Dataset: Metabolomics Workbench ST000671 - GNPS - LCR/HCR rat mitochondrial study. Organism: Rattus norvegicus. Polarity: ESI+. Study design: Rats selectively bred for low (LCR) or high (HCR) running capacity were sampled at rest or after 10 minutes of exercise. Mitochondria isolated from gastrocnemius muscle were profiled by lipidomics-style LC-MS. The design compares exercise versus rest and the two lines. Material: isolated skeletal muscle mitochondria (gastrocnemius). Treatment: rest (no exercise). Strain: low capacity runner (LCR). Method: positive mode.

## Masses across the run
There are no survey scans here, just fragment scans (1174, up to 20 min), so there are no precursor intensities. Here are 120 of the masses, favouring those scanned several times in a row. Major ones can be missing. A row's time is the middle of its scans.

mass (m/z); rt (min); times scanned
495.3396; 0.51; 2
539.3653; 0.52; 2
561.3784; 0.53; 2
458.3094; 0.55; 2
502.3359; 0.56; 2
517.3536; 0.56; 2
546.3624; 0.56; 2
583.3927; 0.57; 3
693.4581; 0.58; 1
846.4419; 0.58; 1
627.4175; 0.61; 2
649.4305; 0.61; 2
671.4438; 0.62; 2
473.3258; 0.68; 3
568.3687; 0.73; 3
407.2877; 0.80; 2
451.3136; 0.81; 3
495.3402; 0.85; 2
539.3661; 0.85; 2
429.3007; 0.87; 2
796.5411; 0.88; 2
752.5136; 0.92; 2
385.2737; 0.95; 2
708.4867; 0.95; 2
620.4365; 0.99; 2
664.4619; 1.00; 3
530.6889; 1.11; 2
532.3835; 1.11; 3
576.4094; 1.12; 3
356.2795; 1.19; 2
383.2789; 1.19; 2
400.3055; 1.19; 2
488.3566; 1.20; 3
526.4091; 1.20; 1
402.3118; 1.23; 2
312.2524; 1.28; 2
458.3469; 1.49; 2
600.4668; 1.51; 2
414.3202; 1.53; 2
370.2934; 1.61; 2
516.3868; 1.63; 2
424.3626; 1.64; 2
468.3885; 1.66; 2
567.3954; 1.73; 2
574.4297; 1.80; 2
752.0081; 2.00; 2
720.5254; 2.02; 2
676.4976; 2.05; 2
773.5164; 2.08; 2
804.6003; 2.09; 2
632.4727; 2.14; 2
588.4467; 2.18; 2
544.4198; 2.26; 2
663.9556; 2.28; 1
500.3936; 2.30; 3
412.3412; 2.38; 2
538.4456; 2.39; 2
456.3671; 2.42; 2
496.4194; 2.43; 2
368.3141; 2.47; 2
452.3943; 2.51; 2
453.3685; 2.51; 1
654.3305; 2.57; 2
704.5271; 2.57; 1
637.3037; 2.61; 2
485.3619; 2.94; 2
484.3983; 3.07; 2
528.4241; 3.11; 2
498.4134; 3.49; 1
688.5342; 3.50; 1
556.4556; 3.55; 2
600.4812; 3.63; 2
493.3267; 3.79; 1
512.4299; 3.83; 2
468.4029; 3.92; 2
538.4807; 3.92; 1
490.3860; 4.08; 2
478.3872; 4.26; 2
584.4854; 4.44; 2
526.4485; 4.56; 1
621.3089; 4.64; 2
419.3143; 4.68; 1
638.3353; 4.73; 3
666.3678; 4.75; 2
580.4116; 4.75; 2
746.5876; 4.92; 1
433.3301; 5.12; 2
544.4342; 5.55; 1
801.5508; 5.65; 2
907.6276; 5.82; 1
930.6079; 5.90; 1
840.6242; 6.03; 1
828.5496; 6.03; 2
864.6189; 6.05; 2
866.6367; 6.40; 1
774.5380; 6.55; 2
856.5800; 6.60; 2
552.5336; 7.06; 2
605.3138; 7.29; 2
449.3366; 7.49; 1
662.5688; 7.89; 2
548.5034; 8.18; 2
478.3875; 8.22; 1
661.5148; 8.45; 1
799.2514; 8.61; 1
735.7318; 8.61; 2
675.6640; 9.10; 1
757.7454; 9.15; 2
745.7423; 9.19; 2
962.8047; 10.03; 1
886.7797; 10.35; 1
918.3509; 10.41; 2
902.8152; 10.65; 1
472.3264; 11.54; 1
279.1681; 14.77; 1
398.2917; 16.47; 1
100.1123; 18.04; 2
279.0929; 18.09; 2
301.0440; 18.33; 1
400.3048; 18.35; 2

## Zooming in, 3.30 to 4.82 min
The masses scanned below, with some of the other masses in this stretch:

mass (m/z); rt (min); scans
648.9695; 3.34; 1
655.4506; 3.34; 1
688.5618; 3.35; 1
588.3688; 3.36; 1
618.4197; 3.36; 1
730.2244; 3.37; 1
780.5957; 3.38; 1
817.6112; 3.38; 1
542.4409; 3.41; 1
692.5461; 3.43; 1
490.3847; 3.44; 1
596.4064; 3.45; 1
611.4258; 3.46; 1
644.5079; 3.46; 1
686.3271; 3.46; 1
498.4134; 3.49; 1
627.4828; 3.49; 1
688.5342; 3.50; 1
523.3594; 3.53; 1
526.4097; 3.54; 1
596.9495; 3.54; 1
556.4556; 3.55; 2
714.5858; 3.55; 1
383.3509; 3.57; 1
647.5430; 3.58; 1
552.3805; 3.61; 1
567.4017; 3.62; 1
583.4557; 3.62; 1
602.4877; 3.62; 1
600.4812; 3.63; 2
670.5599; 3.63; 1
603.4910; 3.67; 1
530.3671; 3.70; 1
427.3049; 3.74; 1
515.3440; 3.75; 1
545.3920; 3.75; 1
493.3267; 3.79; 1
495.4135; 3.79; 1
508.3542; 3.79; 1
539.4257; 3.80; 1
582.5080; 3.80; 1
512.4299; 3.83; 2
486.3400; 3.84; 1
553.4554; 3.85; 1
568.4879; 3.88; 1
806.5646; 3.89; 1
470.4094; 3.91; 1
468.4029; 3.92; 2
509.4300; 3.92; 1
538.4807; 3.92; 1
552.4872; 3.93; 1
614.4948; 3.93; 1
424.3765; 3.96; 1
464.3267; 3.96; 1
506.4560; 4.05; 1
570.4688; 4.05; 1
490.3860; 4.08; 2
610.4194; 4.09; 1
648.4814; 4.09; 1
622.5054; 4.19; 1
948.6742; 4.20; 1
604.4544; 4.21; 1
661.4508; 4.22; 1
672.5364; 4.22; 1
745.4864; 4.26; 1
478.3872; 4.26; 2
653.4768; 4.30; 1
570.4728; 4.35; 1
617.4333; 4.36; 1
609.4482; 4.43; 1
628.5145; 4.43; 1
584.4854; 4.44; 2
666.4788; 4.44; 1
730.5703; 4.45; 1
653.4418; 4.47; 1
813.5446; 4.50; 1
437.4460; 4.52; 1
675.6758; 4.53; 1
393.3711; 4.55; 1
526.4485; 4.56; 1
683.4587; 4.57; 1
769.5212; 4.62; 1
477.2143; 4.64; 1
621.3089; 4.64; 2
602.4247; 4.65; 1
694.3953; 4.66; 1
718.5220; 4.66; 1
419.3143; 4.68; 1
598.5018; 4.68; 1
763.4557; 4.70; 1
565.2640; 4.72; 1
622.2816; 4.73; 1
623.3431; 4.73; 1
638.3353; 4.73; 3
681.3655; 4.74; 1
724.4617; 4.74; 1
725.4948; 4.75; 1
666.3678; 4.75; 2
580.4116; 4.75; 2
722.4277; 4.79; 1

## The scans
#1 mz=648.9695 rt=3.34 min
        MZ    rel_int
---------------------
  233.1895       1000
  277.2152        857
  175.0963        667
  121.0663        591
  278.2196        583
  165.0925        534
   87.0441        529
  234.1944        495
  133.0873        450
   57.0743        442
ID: Small ions: 87.0441 C4H7O2+. Formula: undetermined. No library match.

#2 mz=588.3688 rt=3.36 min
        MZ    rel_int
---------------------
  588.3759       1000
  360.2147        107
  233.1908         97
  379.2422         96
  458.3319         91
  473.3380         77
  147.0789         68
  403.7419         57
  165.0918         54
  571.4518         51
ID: Small ions: 165.0918 C10H13O2+. Formula: undetermined. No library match.

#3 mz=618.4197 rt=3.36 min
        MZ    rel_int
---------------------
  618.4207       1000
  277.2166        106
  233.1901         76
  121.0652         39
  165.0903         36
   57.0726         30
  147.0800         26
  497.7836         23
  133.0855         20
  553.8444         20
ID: Ion C32H60NO10+, likely [M+NH4]+ of C32H56O10; structure open.
Chance of each structure for C32H56O10 [M+NH4]+:
CCCCCCCCc1ccc(OCCOCCOCCOCCOCCOCCOCCOCCC(=O)OC)cc1 (0.30)
COC(=O)CCOCCOCCOCCOCCOCCOCCOCCOc1ccc(C(C)(C)CC(C)(C)C)cc1 (in silico) (0.06)
CCCCCCCCc1ccc(OCCOCCOCCOCCOCCOCCOCCOCCOC(C)=O)cc1 (0.06)
none of these (0.58)
Annotated peaks:
121.0652 C8H9O+
133.0855 C6H13O3+
147.0800 C10H11O+
165.0903 C10H13O2+
233.1901 C16H25O+
277.2166 C18H29O2+
618.4207 precursor

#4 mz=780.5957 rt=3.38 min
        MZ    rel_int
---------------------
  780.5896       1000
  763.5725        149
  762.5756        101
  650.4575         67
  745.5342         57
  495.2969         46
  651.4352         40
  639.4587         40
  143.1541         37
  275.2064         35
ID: Losses from the precursor: NH3 to 763.5725. Small ions: 143.1541 C8H19N2+. Formula: undetermined. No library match.

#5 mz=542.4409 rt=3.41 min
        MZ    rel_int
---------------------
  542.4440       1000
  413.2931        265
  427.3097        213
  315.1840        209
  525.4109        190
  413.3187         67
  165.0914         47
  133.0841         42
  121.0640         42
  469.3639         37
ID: Tentative composition C31H60NO6+. A better scan would help confirm this.

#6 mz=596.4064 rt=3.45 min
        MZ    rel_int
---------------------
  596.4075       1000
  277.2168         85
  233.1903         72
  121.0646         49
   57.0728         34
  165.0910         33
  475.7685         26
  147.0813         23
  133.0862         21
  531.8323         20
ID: Small ions: 133.0862 C6H13O3+. Possible markers: 133.0862 (polyethylene glycol unit). Candidate ion formulas, none certain: C33H59NO6P+ 0.50. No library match.

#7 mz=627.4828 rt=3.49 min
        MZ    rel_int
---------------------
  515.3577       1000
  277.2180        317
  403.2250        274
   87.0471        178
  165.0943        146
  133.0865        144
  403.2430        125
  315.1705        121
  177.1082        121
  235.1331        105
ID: Tentative composition C36H67O8+. This ion alone may not settle the call.

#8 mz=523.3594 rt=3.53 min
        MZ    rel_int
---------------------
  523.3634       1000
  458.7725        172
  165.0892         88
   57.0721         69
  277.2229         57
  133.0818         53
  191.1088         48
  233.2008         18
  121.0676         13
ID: Tentative composition C30H51O7+. A better scan would help confirm this.

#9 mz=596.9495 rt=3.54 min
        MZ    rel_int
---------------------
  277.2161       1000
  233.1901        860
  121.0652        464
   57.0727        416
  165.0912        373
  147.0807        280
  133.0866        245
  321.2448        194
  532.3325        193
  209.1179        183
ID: Small ions: 133.0866 C6H13O3+, 121.0652 C8H9O+. Possible markers: 133.0866 (polyethylene glycol unit). Formula: undetermined. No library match.

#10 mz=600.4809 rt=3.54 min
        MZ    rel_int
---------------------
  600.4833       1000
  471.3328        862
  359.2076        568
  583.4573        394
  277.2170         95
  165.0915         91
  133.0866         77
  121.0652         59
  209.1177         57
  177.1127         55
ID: Ion C34H66NO7+, likely [M+NH4]+ of C34H62O7; structure open.
Chance of each structure for C34H62O7 [M+NH4]+:
CCCCCCCCOCCOCCOCCOCCOCCOCCOc1ccc(C(C)(C)CC(C)(C)C)cc1 (in silico) (0.10)
CC(C)(C)CC(C)(C)c1ccc(OCCOCCOCCOCCOCCOCCO)c(C(C)(C)CC(C)(C)C)c1 (in silico) (0.09)
none of these (0.81)
Annotated peaks:
121.0652 C8H9O+
165.0915 C10H13O2+
209.1177 C12H17O3+
277.2170 C18H29O2+
359.2076 C18H31O7+
471.3328 C26H47O7+
583.4573 C34H63O7+ loss of NH3
600.4833 precursor

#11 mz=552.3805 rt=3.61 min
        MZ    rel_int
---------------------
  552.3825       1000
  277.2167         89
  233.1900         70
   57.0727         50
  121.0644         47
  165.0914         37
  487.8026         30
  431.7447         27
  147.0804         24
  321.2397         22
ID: Formula: undetermined. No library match.

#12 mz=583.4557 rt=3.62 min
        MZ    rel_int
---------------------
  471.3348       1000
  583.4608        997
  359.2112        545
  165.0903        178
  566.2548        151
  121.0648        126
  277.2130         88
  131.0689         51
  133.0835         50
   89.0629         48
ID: Elutes with scan 10, and together they fit one molecule, C34H62O7, as [M+NH4]+ there and [M+H]+ here. So this ion is probably C34H63O7+.

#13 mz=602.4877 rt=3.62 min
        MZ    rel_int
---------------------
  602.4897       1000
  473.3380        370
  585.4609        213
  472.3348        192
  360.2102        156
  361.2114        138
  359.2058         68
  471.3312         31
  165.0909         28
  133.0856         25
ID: Tentative composition C34H66NO7+. The selected precursor is its M+2 isotope peak.

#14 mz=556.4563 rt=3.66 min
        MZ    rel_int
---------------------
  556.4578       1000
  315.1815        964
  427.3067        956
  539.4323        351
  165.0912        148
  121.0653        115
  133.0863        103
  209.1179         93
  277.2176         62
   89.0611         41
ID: Ion C32H62NO6+, likely [M+NH4]+ of C32H58O6; structure open.
Chance of each structure for C32H58O6 [M+NH4]+:
CCCCCCCCOCCOCCOCCOCCOCCOc1ccc(C(C)(C)CC(C)(C)C)cc1 (in silico) (0.13)
CCCCC(CC)COCCOCCOCCOCCOCCOc1ccc(C(C)(C)CC(C)(C)C)cc1 (in silico) (0.06)
none of these (0.81)
Annotated peaks:
121.0653 C8H9O+
165.0912 C10H13O2+
209.1179 C12H17O3+
277.2176 C18H29O2+
315.1815 C16H27O6+
427.3067 C24H43O6+
539.4323 C32H59O6+ loss of NH3
556.4578 precursor

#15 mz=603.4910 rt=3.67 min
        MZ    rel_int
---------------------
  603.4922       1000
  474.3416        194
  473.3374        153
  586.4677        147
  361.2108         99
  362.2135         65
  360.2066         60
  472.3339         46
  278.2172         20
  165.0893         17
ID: Losses from the precursor: NH3 to 586.4677. Candidate ion formulas, none certain: C33H67N2O7+ 0.34. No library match.

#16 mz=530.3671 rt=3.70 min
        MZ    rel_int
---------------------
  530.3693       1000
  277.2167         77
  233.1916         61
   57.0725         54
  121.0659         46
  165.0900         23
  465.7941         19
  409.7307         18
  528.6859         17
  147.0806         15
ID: Tentative composition C28H52NO8+. This spectrum alone may not be enough to confirm it.

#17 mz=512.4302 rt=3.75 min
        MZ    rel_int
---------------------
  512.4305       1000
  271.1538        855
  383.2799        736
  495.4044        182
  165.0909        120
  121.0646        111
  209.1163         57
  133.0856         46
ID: Ion C30H58NO5+, likely [M+NH4]+ of C30H54O5; structure open.
Chance of each structure for C30H54O5 [M+NH4]+:
CCCCCCCCOCCOCCOCCOCCOc1ccc(C(C)(C)CC(C)(C)C)cc1 (in silico) (0.13)
none of these (0.87)
Annotated peaks:
121.0646 C8H9O+
165.0909 C10H13O2+
209.1163 C12H17O3+
271.1538 C14H23O5+
383.2799 C22H39O5+
495.4044 C30H55O5+ loss of NH3
512.4305 precursor

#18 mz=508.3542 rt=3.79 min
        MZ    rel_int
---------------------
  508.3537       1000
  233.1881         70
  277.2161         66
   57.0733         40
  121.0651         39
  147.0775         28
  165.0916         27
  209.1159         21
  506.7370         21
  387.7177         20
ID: Small ions: 121.0651 C8H9O+. Formula: undetermined. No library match.

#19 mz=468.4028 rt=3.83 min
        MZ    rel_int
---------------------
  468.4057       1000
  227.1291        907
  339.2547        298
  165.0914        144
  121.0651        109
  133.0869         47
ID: Tentative composition C28H54NO4+. Class: Benzene and substituted derivatives.
Annotated peaks:
121.0651 C8H9O+
165.0914 C10H13O2+
227.1291 C12H19O4+
339.2547 C20H35O4+
468.4057 precursor

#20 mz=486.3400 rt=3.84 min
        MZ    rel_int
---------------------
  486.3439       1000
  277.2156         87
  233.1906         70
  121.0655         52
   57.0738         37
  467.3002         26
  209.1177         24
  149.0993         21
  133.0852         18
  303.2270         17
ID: Tentative composition C26H48NO7+.
Chance of each structure for C26H44O7 [M+NH4]+:
CCCCCCCCc1ccc(OCCOCCOCCOCCOCCC(=O)OC)cc1 (0.20)
CCCCCCCCc1ccc(OCCOCCOCCOCCOCCOCC=O)cc1 (0.05)
CCCCCCCCc1ccc(OCCOCCOCCOCCOCCOC(C)=O)cc1 (0.05)
none of these (0.70)
Annotated peaks:
121.0655 C8H9O+
209.1177 C12H17O3+
233.1906 C16H25O+
277.2156 C18H29O2+
486.3439 precursor

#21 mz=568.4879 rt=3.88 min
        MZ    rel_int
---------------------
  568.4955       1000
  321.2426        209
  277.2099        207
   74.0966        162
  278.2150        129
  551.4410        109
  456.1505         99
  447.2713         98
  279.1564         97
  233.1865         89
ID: Small ions: 74.0966 C4H12N+. Formula: undetermined. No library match.

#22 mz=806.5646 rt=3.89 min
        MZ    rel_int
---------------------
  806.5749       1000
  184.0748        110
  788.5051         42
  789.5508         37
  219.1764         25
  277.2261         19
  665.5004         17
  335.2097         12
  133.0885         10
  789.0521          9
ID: Fragments are those of a phosphatidylcholine. Mass fits PC 38:6, C46H80NO8P, as [M+H]+.
Annotated peaks:
335.2097 C19H29NO4+•
806.5749 precursor

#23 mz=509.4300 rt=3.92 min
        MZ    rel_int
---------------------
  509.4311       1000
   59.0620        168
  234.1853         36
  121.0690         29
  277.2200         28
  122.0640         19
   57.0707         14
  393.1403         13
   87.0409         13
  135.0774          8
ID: Tentative composition C30H57N2O4+. This ion alone may not settle the call.

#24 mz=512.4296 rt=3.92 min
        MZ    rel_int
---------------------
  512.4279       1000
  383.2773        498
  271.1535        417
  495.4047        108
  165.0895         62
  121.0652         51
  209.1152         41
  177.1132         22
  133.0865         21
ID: Losses from the precursor: NH3 to 495.4047. Small ions: 121.0652 C8H9O+. Formula: undetermined. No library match.

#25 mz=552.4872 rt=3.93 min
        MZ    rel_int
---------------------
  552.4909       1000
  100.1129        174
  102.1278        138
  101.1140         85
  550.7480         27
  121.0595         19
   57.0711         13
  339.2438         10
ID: Small ions: 102.1278 C6H16N+, 100.1129 C6H14N+. Formula: undetermined. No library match.

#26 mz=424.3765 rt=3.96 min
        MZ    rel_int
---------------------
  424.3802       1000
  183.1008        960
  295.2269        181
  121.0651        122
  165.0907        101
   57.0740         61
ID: Tentative composition C26H50NO3+.
Annotated peaks:
121.0651 C8H9O+
165.0907 C10H13O2+
183.1008 C10H15O3+
295.2269 C18H31O3+
424.3802 precursor

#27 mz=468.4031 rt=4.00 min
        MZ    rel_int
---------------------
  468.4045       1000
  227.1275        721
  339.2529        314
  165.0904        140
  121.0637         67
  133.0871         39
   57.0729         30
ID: Tentative composition C28H54NO4+.
Annotated peaks:
165.0904 C10H13O2+
227.1275 C12H19O4+
339.2529 C20H35O4+
468.4045 precursor

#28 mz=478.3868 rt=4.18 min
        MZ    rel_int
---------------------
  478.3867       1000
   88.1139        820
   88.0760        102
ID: Tentative composition C29H52NO4+. A better scan would help confirm this.

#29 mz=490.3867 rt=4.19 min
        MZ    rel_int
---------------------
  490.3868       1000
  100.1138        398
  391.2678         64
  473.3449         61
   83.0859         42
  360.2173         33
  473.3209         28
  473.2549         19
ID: The ion is C30H52NO4+. A better scan would help confirm this.

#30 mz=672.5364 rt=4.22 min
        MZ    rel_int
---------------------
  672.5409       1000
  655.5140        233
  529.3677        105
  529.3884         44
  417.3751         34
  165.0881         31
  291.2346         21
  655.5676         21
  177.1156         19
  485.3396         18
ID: Tentative composition C38H74NO8+. A better scan would help confirm this.
Annotated peaks:
655.5140 C38H71O8+ loss of NH3
672.5409 precursor

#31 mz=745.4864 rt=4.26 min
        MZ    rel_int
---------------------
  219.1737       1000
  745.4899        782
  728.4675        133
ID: [M+NH4]+ of C44H61N3O6; best candidate, uncertain: CC(C)(C)c1cc(Cn2c(=O)n(Cc3cc(C(C)(C)C)c(O)c(C(C)(C)C)c3)c(=O)n(Cc3cc(C(C)(C)C)c(O)c(C(C)(C)C)c3)c2=O)ccc1O. Class: Benzene and substituted derivatives.
Chance of each structure for C44H61N3O6 [M+NH4]+:
CC(C)(C)c1cc(Cn2c(=O)n(Cc3cc(C(C)(C)C)c(O)c(C(C)(C)C)c3)c(=O)n(Cc3cc(C(C)(C)C)c(O)c(C(C)(C)C)c3)c2=O)ccc1O (0.67)
none of these (0.33)
Annotated peaks:
219.1737 C15H23O+
728.4675 C44H62N3O6+ loss of NH3
745.4899 precursor

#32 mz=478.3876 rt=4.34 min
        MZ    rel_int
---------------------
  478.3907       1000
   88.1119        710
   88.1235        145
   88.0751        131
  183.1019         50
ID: Tentative composition C29H52NO4+.
Annotated peaks:
88.0751 C4H10NO+
88.1119 C5H14N+
183.1019 C10H15O3+
478.3907 precursor

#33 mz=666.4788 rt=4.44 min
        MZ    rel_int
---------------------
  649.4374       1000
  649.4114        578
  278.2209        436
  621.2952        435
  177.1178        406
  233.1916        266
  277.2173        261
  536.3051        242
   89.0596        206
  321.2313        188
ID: Small ions: 89.0596 C4H9O2+. Possible markers: 89.0596 (polyethylene glycol unit). Formula: undetermined. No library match.

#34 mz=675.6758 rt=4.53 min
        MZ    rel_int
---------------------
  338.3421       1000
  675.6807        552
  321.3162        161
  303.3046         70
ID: The ion is C44H87N2O2+.
Annotated peaks:
303.3046 C22H39+
321.3162 C22H41O+
338.3421 C22H44NO+
675.6807 precursor

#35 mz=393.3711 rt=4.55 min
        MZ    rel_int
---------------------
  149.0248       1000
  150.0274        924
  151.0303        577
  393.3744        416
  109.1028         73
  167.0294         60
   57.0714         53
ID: Tentative composition C26H49O2+. This ion alone may not settle the call. Some main peaks are unassigned, so the spectrum may be mixed.

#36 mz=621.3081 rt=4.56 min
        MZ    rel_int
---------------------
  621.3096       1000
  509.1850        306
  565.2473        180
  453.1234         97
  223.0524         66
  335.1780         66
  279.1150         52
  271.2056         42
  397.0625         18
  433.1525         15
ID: Ion C33H51O7P2+, likely [M+H]+ of C33H50O7P2; structure open.
Annotated peaks:
223.0524 C11H12O3P+
271.2056 C19H27O+
279.1150 C15H20O3P+
397.0625 C17H19O7P2+
433.1525 C19H31O7P2+
453.1234 C21H27O7P2+
509.1850 C25H35O7P2+
565.2473 C29H43O7P2+ loss of C4H8
621.3096 precursor

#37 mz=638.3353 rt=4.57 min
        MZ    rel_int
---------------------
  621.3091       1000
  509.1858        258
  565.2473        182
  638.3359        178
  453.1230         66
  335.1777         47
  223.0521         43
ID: Tentative composition C33H54NO7P2+.
Chance of each structure for C33H50O7P2 [M+NH4]+:
CC(C)(C)c1ccc(OP2OCC3(CO2)COP(=O)(Oc2ccc(C(C)(C)C)cc2C(C)(C)C)OC3)c(C(C)(C)C)c1 (0.39)
none of these (0.61)
Annotated peaks:
223.0521 C11H12O3P+
335.1777 C19H28O3P+
453.1230 C21H27O7P2+
509.1858 C25H35O7P2+
565.2473 C29H43O7P2+ loss of C4H11N
621.3091 C33H51O7P2+ loss of NH3
638.3359 precursor

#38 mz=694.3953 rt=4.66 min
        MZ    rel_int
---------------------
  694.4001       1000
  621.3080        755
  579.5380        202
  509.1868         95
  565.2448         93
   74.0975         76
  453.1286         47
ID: Candidate ion formulas, none certain: C37H60NO9S+ 0.40. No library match.

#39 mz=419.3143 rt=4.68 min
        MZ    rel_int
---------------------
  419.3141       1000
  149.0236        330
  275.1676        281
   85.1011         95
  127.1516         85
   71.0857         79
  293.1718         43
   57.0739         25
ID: Tentatively Diisononyl phthalate, CC(C)CCCCCCOC(=O)c1ccccc1C(=O)OCCCCCCC(C)C or a related isomer (C26H42O4, [M+H]+). A better scan would help confirm this.
Chance of each structure for C26H42O4 [M+H]+:
Diisononyl phthalate, CC(C)CCCCCCOC(=O)c1ccccc1C(=O)OCCCCCCC(C)C (0.38)
Bis(3,5,5-trimethylhexyl) phthalate, CC(CCOC(=O)c1ccccc1C(=O)OCCC(C)CC(C)(C)C)CC(C)(C)C (0.09)
Dinonyl phthalate, CCCCCCCCCOC(=O)c1ccccc1C(=O)OCCCCCCCCC (0.06)
bis(2,3-dimethylheptan-2-yl) benzene-1,2-dicarboxylate, CCCCC(C)C(C)(C)OC(=O)c1ccccc1C(=O)OC(C)(C)C(C)CCCC (0.04)
Di(2,6-dimethyl-4-heptyl) phthalate, CC(C)CC(CC(C)C)OC(=O)c1ccccc1C(=O)OC(CC(C)C)CC(C)C (0.04)
none of these (0.39)
Annotated peaks:
71.0857 C5H11+
85.1011 C6H13+
149.0236 C8H5O3+
419.3141 precursor

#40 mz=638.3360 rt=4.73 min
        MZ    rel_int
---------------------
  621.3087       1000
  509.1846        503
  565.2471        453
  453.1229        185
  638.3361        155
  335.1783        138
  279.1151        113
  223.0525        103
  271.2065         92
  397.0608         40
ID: Tentative composition C33H54NO7P2+.
Chance of each structure for C33H50O7P2 [M+NH4]+:
CC(C)(C)c1ccc(OP2OCC3(CO2)COP(=O)(Oc2ccc(C(C)(C)C)cc2C(C)(C)C)OC3)c(C(C)(C)C)c1 (0.39)
none of these (0.61)
Annotated peaks:
223.0525 C11H12O3P+
271.2065 C19H27O+
279.1151 C15H20O3P+
397.0608 C17H19O7P2+
453.1229 C21H27O7P2+
509.1846 C25H35O7P2+
565.2471 C29H43O7P2+ loss of C4H11N
621.3087 C33H51O7P2+ loss of NH3
638.3361 precursor

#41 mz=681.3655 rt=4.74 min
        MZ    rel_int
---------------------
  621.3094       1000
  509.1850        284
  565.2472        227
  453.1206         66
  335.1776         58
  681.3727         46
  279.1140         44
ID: Candidate ion formulas, none certain: C30H58NaO15+ 0.19. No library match.

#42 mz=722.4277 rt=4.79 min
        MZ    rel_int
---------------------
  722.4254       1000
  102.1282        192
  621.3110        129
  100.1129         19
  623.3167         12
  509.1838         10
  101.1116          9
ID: Small ions: 102.1282 C6H16N+, 100.1129 C6H14N+. Formula: undetermined. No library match.

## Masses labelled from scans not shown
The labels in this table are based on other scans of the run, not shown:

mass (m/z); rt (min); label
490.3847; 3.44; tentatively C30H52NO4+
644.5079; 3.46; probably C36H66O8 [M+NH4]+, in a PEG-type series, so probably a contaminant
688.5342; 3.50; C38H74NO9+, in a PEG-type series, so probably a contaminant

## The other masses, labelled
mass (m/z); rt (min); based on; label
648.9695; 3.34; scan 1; unknown
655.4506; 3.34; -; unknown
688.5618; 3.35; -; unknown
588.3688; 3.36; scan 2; unknown
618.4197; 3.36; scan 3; probably C32H56O10 [M+NH4]+, in a PEG-type series, so probably a contaminant
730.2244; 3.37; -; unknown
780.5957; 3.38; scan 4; unknown
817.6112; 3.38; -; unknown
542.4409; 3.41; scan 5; tentatively C31H60NO6+
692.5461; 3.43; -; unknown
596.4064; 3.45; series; probably an ethoxylated polymer, one of a series 44.026 Da apart in neutral mass
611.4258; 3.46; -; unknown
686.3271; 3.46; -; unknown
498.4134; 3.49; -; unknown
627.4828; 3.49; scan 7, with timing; probably [M+H]+ of the molecule that gives 644.5079 (C36H66O8), in a PEG-type series, so probably a contaminant
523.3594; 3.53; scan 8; tentatively C30H51O7+
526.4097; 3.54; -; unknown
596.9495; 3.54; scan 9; unknown
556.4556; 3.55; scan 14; probably C32H58O6 [M+NH4]+, in a PEG-type series, so probably a contaminant
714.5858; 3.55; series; probably an ethoxylated polymer, one of a series 44.026 Da apart in neutral mass
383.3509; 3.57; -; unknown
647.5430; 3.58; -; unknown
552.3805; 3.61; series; probably an ethoxylated polymer, one of a series 44.026 Da apart in neutral mass
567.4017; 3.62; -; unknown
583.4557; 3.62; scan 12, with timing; probably [M+H]+ of the molecule that gives 600.4812 (C34H62O7), in a PEG-type series, so probably a contaminant
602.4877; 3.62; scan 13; perhaps an isotope peak of C34H66NO7+
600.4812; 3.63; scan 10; probably C34H62O7 [M+NH4]+, in a PEG-type series, so probably a contaminant
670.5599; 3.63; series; probably an ethoxylated polymer, one of a series 44.026 Da apart in neutral mass
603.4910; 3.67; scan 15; unknown
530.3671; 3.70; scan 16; tentatively C28H52NO8+, in a PEG-type series, so probably a contaminant
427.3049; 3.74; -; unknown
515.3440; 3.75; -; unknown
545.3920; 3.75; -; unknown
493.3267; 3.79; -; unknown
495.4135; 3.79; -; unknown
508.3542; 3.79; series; probably an ethoxylated polymer, one of a series 44.026 Da apart in neutral mass
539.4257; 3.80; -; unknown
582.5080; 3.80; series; probably an ethoxylated polymer, one of a series 44.026 Da apart in neutral mass
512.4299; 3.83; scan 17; probably C30H54O5 [M+NH4]+, in a PEG-type series, so probably a contaminant
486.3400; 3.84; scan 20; tentatively C26H48NO7+, in a PEG-type series, so probably a contaminant
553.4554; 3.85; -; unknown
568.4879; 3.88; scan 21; unknown
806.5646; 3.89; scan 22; PC 38:6, C46H80NO8P [M+H]+
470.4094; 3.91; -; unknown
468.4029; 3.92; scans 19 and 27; tentatively C28H54NO4+, in a PEG-type series, so probably a contaminant
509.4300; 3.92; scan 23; tentatively C30H57N2O4+
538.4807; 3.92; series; probably an ethoxylated polymer, one of a series 44.026 Da apart in neutral mass
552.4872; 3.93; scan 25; unknown
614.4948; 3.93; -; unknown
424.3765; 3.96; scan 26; tentatively C26H50NO3+, in a PEG-type series, so probably a contaminant
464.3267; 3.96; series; probably an ethoxylated polymer, one of a series 44.026 Da apart in neutral mass
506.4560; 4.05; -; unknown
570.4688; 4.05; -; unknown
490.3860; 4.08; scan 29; probably C30H52NO4+
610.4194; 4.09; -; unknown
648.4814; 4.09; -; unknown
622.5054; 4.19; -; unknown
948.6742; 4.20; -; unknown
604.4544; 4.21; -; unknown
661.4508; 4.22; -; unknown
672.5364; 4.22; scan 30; tentatively C38H74NO8+
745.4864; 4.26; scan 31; tentatively CC(C)(C)c1cc(Cn2c(=O)n(Cc3cc(C(C)(C)C)c(O)c(C(C)(C)C)c3)c(=O)n(Cc3cc(C(C)(C)C)c(O)c(C(C)(C)C)c3)c2=O)ccc1O, C44H61N3O6 [M+NH4]+, usually a lab contaminant
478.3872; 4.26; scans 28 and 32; tentatively C29H52NO4+
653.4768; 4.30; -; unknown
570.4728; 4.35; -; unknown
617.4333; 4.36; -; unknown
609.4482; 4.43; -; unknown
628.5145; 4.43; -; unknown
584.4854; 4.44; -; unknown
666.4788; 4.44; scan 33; unknown
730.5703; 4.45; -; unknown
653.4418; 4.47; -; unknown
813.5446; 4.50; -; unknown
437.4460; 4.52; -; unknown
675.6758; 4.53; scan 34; C44H87N2O2+
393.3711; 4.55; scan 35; tentatively C26H49O2+ (the spectrum may be mixed)
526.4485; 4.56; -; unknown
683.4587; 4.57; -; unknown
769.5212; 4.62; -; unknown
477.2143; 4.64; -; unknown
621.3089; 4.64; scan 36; probably C33H50O7P2 [M+H]+
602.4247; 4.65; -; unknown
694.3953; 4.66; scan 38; unknown
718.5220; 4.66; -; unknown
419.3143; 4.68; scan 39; tentatively Diisononyl phthalate or an isomer, C26H42O4 [M+H]+, usually a lab contaminant
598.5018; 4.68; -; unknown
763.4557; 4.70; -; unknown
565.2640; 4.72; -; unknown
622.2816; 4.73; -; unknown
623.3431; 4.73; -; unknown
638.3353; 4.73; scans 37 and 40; tentatively C33H54NO7P2+
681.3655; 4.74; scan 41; unknown
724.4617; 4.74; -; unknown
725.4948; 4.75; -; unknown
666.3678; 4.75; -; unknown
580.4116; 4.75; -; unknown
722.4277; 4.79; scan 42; unknown

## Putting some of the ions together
- At 3.46 min, 2 masses probably come from one molecule, C36H66O8, in a PEG-type series, so probably a contaminant: 644.5079 [M+NH4]+ and 627.4828 [M+H]+.
- At 3.63 min, 2 masses probably come from one molecule, C34H62O7, in a PEG-type series, so probably a contaminant: 600.4812 [M+NH4]+ and 583.4557 [M+H]+.